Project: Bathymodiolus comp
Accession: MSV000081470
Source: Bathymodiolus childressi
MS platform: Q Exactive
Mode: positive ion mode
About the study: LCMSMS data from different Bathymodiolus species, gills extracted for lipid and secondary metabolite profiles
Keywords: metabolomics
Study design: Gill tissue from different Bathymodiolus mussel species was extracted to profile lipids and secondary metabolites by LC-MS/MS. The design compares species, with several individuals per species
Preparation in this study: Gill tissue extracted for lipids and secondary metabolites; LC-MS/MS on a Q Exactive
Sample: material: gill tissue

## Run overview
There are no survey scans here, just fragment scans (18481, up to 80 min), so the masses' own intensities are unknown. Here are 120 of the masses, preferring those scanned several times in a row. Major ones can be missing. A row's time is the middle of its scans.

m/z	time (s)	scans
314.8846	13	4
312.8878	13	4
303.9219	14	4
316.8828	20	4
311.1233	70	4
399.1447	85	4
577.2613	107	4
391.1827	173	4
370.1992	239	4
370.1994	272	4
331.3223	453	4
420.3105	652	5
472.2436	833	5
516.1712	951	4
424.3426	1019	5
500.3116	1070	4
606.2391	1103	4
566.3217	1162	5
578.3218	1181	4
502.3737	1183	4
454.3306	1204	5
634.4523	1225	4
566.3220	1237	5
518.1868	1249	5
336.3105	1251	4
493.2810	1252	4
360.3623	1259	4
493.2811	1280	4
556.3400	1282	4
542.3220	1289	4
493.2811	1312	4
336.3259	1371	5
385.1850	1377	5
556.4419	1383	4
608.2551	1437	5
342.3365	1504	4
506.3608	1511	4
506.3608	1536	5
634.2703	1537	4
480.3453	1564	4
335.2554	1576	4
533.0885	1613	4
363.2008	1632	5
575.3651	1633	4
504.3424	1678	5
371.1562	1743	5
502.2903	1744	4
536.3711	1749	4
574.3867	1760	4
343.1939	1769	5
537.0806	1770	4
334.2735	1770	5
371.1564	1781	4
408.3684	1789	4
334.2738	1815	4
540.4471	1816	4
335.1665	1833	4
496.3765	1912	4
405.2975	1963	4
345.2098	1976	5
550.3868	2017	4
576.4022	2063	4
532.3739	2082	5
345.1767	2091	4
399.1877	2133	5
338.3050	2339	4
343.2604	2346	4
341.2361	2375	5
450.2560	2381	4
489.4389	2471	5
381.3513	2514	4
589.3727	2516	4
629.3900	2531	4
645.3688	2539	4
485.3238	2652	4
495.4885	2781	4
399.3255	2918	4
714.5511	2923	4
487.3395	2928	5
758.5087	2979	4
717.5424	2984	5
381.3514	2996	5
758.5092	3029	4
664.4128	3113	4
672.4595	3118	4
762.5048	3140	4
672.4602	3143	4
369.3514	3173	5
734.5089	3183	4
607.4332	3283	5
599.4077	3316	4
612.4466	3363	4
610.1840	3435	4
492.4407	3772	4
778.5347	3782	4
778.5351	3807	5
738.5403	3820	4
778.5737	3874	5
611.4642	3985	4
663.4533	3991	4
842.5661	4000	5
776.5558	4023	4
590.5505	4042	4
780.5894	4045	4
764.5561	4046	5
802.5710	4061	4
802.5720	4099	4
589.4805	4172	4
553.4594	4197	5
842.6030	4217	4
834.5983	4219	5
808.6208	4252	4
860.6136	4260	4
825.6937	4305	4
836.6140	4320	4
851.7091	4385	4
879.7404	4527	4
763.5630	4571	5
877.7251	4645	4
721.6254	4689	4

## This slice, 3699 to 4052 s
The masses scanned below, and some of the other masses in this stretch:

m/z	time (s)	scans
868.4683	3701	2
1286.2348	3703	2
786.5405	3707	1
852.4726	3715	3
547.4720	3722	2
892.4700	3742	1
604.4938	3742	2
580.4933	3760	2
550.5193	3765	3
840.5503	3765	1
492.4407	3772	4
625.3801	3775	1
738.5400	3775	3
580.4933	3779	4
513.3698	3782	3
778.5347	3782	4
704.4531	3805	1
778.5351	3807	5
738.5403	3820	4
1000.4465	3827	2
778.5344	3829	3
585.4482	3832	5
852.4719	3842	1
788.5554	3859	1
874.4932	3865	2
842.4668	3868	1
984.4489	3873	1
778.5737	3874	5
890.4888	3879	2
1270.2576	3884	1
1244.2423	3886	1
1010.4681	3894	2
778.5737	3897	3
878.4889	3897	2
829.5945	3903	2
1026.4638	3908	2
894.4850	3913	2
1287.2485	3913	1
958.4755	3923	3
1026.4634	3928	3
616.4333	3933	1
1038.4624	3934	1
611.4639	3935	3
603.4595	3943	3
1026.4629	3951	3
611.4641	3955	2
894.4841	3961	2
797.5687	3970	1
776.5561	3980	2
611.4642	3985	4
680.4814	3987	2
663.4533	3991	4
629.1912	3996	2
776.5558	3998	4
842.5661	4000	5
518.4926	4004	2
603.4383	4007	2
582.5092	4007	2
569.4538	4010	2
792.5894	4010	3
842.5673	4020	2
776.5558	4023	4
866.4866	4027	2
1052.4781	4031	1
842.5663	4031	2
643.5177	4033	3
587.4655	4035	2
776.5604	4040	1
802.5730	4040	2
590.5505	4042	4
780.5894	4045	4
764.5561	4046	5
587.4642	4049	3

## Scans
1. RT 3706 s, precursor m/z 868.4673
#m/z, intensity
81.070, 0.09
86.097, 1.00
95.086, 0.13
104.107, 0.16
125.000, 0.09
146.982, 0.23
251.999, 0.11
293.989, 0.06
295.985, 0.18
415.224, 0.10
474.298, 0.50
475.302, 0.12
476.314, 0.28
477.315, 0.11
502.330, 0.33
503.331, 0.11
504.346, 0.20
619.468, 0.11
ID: Low-mass fragments fit 104.107 C5H14NO+, 95.086 C7H11+, 86.097 C5H12N+, 81.070 C6H9+. Commonly read as 104.107 (choline), though other structures fit. No formula scored well. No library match.

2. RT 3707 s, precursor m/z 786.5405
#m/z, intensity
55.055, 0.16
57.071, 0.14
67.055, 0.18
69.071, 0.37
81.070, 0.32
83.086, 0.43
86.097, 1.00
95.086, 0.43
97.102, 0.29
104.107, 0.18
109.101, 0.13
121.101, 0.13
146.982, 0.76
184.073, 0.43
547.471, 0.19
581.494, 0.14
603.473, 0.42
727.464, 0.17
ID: Best ion formula, uncertain: C44H78NNaO7P+. Confidence 0.59.
Assigned peaks:
- 55.055: C4H7+
- 57.071: C4H9+
- 67.055: C5H7+
- 69.071: C5H9+
- 81.070: C6H9+
- 83.086: C6H11+
- 86.097: C5H12N+
- 95.086: C7H11+
- 97.102: C7H13+
- 104.107: C5H14NO+
- 109.101: C8H13+
- 121.101: C9H13+
- 146.982: C2H5NaO4P+
- 547.471: C33H64NaO4+

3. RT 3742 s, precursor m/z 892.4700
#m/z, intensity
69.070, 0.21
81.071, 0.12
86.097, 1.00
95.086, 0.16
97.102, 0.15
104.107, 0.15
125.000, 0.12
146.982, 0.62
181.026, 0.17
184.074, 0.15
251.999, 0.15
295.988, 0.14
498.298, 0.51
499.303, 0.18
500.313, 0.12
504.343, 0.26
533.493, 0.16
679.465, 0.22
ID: Low-mass fragments fit 104.107 C5H14NO+, 97.102 C7H13+, 95.086 C7H11+, 86.097 C5H12N+, 81.071 C6H9+, 69.070 C5H9+. No formula scored well. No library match.

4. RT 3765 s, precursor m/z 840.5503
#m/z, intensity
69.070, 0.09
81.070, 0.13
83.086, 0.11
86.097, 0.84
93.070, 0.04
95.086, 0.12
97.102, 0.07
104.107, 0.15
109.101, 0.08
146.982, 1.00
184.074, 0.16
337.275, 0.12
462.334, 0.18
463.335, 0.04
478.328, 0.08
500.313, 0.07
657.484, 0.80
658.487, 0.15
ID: Best ion formula, uncertain: C47H80NNaO8P+. Confidence 0.58.
Assigned peaks:
- 69.070: C5H9+
- 81.070: C6H9+
- 83.086: C6H11+
- 86.097: C5H12N+
- 95.086: C7H11+
- 97.102: C7H13+
- 104.107: C5H14NO+
- 109.101: C8H13+
- 146.982: C2H5NaO4P+
- 337.275: C21H37O3+
- 478.328: C22H50NNaO6P+
- 500.313: C24H48NNaO6P+

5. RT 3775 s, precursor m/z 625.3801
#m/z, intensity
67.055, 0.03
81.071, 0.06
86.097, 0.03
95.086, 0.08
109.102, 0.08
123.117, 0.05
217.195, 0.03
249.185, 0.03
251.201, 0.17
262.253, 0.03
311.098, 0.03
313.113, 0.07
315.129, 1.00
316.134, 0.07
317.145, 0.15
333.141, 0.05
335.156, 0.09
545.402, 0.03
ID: Low-mass fragments fit 123.117 C9H15+, 109.102 C8H13+, 95.086 C7H11+, 81.071 C6H9+. No formula scored well. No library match.

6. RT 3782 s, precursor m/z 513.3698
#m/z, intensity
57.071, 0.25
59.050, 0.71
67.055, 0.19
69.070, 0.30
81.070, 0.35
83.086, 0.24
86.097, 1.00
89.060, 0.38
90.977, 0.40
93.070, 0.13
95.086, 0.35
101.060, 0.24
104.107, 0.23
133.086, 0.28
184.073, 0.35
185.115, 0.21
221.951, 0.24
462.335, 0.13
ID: Low-mass fragments fit 104.107 C5H14NO+, 101.060 C5H9O2+, 95.086 C7H11+, 93.070 C7H9+, 89.060 C4H9O2+, 86.097 C5H12N+, 83.086 C6H11+, 81.070 C6H9+, 69.070 C5H9+, 67.055 C5H7+, 59.050 C3H7O+, 57.071 C4H9+. Commonly read as 104.107 (choline), 89.060 (polyethylene glycol unit), though other structures fit. No formula scored well. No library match.

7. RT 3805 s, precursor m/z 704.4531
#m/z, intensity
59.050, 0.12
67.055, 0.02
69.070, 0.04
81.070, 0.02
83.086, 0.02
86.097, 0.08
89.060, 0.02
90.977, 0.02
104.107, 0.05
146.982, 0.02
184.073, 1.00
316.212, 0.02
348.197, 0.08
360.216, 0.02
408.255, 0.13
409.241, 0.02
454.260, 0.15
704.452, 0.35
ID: Low-mass fragments fit 104.107 C5H14NO+, 86.097 C5H12N+. Ranked ion formulas (unconfirmed): C43H62NO7+, score 0.45. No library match.

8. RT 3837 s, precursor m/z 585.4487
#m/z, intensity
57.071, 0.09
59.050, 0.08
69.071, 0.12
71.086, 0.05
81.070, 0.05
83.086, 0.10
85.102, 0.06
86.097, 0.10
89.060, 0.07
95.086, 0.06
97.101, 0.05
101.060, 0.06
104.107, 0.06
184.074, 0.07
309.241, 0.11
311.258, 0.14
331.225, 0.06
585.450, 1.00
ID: Low-mass fragments fit 104.107 C5H14NO+, 101.060 C5H9O2+, 97.101 C7H13+, 95.086 C7H11+, 89.060 C4H9O2+, 86.097 C5H12N+, 85.102 C6H13+, 83.086 C6H11+, 81.070 C6H9+, 71.086 C5H11+, 69.071 C5H9+, 59.050 C3H7O+, 57.071 C4H9+. Commonly read as 104.107 (choline), 89.060 (polyethylene glycol unit), though other structures fit. No formula scored well. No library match.

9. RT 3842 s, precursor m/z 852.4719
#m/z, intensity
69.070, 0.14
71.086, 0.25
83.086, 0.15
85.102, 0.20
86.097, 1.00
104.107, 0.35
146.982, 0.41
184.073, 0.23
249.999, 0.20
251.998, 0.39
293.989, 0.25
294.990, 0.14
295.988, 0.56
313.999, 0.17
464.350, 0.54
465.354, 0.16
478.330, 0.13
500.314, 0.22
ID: Low-mass fragments fit 104.107 C5H14NO+, 86.097 C5H12N+, 85.102 C6H13+, 83.086 C6H11+, 71.086 C5H11+, 69.070 C5H9+. Commonly read as 104.107 (choline), though other structures fit. No formula scored well. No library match.

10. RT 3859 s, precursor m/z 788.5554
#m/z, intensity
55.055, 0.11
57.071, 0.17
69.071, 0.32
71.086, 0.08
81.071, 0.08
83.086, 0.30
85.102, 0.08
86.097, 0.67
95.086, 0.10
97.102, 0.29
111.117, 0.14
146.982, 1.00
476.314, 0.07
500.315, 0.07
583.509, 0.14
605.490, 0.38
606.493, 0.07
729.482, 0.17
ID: Likely the lipid PC O-36:5 (C44H80NO7P, [M+Na]+). Confidence 0.77.
Assigned peaks:
- 55.055: C4H7+
- 57.071: C4H9+
- 69.071: C5H9+
- 71.086: C5H11+
- 81.071: C6H9+
- 83.086: C6H11+
- 85.102: C6H13+
- 86.097: C5H12N+
- 95.086: C7H11+
- 97.102: C7H13+
- 111.117: C8H15+
- 146.982: C2H5NaO4P+
- 500.315: C26H47NO6P+

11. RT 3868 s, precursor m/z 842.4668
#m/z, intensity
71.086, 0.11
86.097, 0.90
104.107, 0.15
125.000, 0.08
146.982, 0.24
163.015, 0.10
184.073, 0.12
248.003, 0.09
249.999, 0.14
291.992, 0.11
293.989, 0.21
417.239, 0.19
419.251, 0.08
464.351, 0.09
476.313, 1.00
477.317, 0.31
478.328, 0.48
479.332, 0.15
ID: Low-mass fragments fit 104.107 C5H14NO+, 86.097 C5H12N+, 71.086 C5H11+. Commonly read as 104.107 (choline), though other structures fit. No formula scored well. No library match.

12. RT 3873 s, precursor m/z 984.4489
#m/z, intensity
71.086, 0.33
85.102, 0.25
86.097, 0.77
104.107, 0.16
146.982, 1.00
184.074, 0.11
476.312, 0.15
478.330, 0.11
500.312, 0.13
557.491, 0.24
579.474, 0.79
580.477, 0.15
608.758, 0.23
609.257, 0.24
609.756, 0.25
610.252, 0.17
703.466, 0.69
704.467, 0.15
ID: Low-mass fragments fit 104.107 C5H14NO+, 86.097 C5H12N+, 85.102 C6H13+, 71.086 C5H11+. Commonly read as 104.107 (choline), though other structures fit. No formula scored well. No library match.

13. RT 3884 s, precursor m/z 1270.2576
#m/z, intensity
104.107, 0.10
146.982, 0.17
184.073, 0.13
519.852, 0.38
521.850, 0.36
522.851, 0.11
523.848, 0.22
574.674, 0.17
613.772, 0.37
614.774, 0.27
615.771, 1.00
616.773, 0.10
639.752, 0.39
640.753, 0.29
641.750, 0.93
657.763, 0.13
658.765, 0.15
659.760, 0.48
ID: Low-mass fragments fit 104.107 C5H14NO+. No formula scored well. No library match.

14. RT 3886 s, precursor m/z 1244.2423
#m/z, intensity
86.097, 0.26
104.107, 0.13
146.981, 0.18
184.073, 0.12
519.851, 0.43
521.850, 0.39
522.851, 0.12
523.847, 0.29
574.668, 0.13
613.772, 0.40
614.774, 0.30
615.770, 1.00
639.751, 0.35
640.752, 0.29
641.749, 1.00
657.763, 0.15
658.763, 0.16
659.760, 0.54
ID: Low-mass fragments fit 104.107 C5H14NO+, 86.097 C5H12N+. No formula scored well. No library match.

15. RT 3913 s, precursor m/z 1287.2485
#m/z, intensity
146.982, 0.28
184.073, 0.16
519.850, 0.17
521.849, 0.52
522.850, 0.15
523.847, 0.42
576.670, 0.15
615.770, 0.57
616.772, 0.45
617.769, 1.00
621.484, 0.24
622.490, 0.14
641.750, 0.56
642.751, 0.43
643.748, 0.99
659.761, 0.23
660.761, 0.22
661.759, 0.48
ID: No formula scored well. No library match.

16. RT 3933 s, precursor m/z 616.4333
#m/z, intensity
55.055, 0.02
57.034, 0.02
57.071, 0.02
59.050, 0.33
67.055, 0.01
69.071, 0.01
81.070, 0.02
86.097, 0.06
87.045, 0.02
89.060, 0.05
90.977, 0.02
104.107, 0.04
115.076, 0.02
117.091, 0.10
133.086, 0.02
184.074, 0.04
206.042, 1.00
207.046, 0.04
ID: Ranked ion formulas (unconfirmed): C33H63NO7P+, score 0.56. If right, neutral C33H62NO7P, [M+H]+. If C33H63NO7P+: fragment formulas: 206.042 C3H13NO7P+, 117.091 C6H13O2+, 104.107 C5H14NO+, 86.097 C5H12N+, 59.050 C3H7O+. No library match.

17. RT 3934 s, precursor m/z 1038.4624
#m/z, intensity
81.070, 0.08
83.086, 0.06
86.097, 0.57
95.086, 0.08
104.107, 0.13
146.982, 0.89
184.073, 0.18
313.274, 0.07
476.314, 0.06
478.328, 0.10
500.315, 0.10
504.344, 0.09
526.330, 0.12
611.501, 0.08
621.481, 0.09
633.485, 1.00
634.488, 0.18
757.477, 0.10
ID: Low-mass fragments fit 104.107 C5H14NO+, 95.086 C7H11+, 86.097 C5H12N+, 83.086 C6H11+, 81.070 C6H9+. No formula scored well. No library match.

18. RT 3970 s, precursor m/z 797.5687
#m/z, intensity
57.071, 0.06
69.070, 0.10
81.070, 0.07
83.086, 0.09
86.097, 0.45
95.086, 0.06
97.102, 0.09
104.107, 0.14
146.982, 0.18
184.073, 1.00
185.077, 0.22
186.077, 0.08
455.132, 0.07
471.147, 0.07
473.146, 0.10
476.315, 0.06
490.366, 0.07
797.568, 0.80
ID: Low-mass fragments fit 104.107 C5H14NO+, 97.102 C7H13+, 95.086 C7H11+, 86.097 C5H12N+, 83.086 C6H11+, 81.070 C6H9+, 69.070 C5H9+. No formula scored well. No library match.

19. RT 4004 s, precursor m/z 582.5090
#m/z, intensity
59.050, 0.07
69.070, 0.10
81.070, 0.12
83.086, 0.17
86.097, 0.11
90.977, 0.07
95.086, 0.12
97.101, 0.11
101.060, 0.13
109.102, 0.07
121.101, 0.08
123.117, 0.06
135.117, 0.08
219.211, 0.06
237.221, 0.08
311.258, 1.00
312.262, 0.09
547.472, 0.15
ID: Composition C35H68NO5+; not identified further. Confidence 1.00. Likely class: Glycerolipids.
Assigned peaks:
- 59.050: C3H7O+
- 69.070: C5H9+
- 81.070: C6H9+
- 83.086: C6H11+
- 95.086: C7H11+
- 97.101: C7H13+
- 101.060: C5H9O2+
- 109.102: C8H13+
- 121.101: C9H13+
- 123.117: C9H15+
- 135.117: C10H15+
- 219.211: C16H27+
- 237.221: C16H29O+
- 547.472: C35H63O4+ loss of H2O + NH3

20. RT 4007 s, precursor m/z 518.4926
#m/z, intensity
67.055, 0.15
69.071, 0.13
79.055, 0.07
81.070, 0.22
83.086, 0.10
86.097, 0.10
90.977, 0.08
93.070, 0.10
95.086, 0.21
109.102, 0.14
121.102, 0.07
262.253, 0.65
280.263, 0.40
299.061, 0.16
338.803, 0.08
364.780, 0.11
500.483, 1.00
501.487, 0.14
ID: Composition C34H64NO2+; not identified further.

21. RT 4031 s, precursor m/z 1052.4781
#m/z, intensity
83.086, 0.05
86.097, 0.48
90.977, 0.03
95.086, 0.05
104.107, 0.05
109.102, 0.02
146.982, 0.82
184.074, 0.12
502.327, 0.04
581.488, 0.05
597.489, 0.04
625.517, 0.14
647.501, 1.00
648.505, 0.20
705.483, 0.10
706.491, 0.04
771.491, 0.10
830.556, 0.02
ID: Low-mass fragments fit 86.097 C5H12N+, 83.086 C6H11+. No formula scored well. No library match.

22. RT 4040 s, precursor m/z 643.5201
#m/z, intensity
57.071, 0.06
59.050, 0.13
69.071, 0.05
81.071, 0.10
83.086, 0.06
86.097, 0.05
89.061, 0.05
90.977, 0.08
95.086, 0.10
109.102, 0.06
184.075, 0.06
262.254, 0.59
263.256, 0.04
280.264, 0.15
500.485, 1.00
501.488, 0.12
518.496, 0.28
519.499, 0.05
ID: Tentatively CCCCCCCCCC=CCCC=CC(O)C(COP(=O)(O)CCN)NC(=O)CCCCCCCCCCCCCCC or a related isomer (C36H71N2O5P, [M+H]+). Confidence 0.52.
Assigned peaks:
- 57.071: C4H9+
- 59.050: C3H7O+
- 69.071: C5H9+
- 81.071: C6H9+
- 83.086: C6H11+
- 86.097: C5H12N+
- 95.086: C7H11+
- 109.102: C8H13+
- 184.075: C5H15NO4P+
- 262.254: C18H32N+
- 280.264: C18H34NO+
- 500.485: C34H62NO+
- 518.496: C34H64NO2+
Structure candidates for C36H71N2O5P [M+H]+, most likely first:
- CCCCCCCCCC=CCCC=CC(O)C(COP(=O)(O)CCN)NC(=O)CCCCCCCCCCCCCCC (0.28)
- not listed (0.72)

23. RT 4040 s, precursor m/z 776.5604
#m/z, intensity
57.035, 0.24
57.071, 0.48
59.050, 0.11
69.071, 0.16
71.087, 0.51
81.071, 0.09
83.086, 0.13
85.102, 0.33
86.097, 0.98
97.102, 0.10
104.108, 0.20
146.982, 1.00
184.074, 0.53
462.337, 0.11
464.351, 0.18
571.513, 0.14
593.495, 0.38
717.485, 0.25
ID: Low-mass fragments fit 104.108 C5H14NO+, 97.102 C7H13+, 86.097 C5H12N+, 85.102 C6H13+, 83.086 C6H11+. Commonly read as 104.108 (choline), though other structures fit. No formula scored well. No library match.

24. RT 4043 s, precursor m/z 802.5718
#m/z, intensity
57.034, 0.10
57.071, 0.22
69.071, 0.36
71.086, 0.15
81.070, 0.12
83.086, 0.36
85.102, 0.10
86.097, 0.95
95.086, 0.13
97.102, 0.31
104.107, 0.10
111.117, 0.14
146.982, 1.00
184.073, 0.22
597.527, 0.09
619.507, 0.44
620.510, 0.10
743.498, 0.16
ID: Best ion formula, uncertain: C45H82NNaO7P+.
Assigned peaks:
- 57.034: C3H5O+
- 57.071: C4H9+
- 69.071: C5H9+
- 71.086: C5H11+
- 81.070: C6H9+
- 83.086: C6H11+
- 85.102: C6H13+
- 86.097: C5H12N+
- 95.086: C7H11+
- 97.102: C7H13+
- 104.107: C5H14NO+
- 111.117: C8H15+
- 146.982: C2H5NaO4P+
- 597.527: C40H69O3+

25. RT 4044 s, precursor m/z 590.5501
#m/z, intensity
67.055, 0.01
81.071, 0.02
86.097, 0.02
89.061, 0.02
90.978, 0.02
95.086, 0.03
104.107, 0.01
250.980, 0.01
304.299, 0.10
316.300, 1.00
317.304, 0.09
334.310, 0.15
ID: Composition C38H72NO3+; not identified further.

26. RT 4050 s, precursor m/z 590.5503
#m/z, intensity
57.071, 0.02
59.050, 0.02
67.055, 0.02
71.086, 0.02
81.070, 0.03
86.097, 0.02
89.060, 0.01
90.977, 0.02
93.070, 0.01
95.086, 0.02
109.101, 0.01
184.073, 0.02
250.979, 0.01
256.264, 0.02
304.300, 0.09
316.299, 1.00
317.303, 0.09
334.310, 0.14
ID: Composition C38H72NO3+; not identified further.

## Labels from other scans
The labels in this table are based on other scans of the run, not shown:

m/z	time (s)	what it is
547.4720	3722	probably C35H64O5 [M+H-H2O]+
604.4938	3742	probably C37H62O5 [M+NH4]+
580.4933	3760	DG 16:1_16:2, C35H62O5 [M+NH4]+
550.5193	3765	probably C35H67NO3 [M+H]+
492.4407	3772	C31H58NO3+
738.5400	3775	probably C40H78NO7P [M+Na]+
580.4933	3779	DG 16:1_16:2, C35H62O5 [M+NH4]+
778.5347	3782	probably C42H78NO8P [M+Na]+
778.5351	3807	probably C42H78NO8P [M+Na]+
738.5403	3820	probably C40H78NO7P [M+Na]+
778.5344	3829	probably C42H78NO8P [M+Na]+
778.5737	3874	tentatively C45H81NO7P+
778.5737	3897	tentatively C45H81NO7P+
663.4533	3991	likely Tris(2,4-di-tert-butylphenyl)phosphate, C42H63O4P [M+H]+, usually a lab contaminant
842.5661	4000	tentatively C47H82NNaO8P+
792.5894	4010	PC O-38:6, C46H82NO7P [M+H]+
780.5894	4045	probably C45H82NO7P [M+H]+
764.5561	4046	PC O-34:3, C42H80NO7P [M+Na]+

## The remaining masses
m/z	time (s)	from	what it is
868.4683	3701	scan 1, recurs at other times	not assigned (perhaps background, or a peak's tail)
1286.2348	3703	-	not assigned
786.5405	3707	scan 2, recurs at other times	tentatively C44H78NNaO7P+ (perhaps background, or a peak's tail)
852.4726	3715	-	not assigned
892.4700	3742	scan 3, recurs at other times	not assigned (perhaps background, or a peak's tail)
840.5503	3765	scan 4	tentatively C47H80NNaO8P+
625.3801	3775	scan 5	not assigned
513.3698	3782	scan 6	not assigned
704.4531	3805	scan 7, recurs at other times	not assigned (perhaps background, or a peak's tail)
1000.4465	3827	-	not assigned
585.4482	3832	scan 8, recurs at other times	not assigned (perhaps background, or a peak's tail)
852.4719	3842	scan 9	not assigned
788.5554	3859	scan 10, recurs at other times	likely PC O-36:5, C44H80NO7P [M+Na]+ (perhaps background, or a peak's tail)
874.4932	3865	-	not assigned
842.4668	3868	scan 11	not assigned
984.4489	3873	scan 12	not assigned
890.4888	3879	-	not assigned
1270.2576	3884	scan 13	not assigned
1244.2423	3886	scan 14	not assigned
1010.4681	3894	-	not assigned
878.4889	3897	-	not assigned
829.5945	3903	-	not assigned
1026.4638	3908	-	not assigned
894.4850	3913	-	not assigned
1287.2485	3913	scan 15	not assigned
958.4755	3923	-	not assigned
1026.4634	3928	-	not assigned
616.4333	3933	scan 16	not assigned
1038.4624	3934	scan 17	not assigned
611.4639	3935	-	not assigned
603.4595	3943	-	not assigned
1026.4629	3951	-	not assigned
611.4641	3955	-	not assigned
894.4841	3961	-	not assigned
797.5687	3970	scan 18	not assigned
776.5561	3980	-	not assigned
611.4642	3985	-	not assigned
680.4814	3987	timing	probably [M+NH4]+ of the molecule that gives 663.4533 (likely Tris(2,4-di-tert-butylphenyl)phosphate), usually a lab contaminant
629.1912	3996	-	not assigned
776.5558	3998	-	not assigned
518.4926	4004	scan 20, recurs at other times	probably C34H64NO2+ (perhaps background, or a peak's tail)
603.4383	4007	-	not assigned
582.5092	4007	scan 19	C35H68NO5+
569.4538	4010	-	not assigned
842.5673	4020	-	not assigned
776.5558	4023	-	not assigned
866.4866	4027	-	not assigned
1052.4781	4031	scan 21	not assigned
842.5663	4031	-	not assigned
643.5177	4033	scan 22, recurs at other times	tentatively CCCCCCCCCC=CCCC=CC(O)C(COP(=O)(O)CCN)NC(=O)CCCCCCCCCCCCCCC or an isomer, C36H71N2O5P [M+H]+ (perhaps background, or a peak's tail)
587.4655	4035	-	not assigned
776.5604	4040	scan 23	not assigned
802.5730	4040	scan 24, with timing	probably [M+Na]+ of the molecule that gives 780.5894 (C45H82NO7P)
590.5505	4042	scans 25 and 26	probably C38H72NO3+
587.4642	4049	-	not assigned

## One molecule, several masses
- At 3991 s, 2 masses probably come from one molecule, likely Tris(2,4-di-tert-butylphenyl)phosphate (C42H63O4P), usually a lab contaminant: 663.4533 [M+H]+ and 680.4814 [M+NH4]+.
- At 4045 s, 2 masses probably come from one molecule, C45H82NO7P: 780.5894 [M+H]+ and 802.5730 [M+Na]+.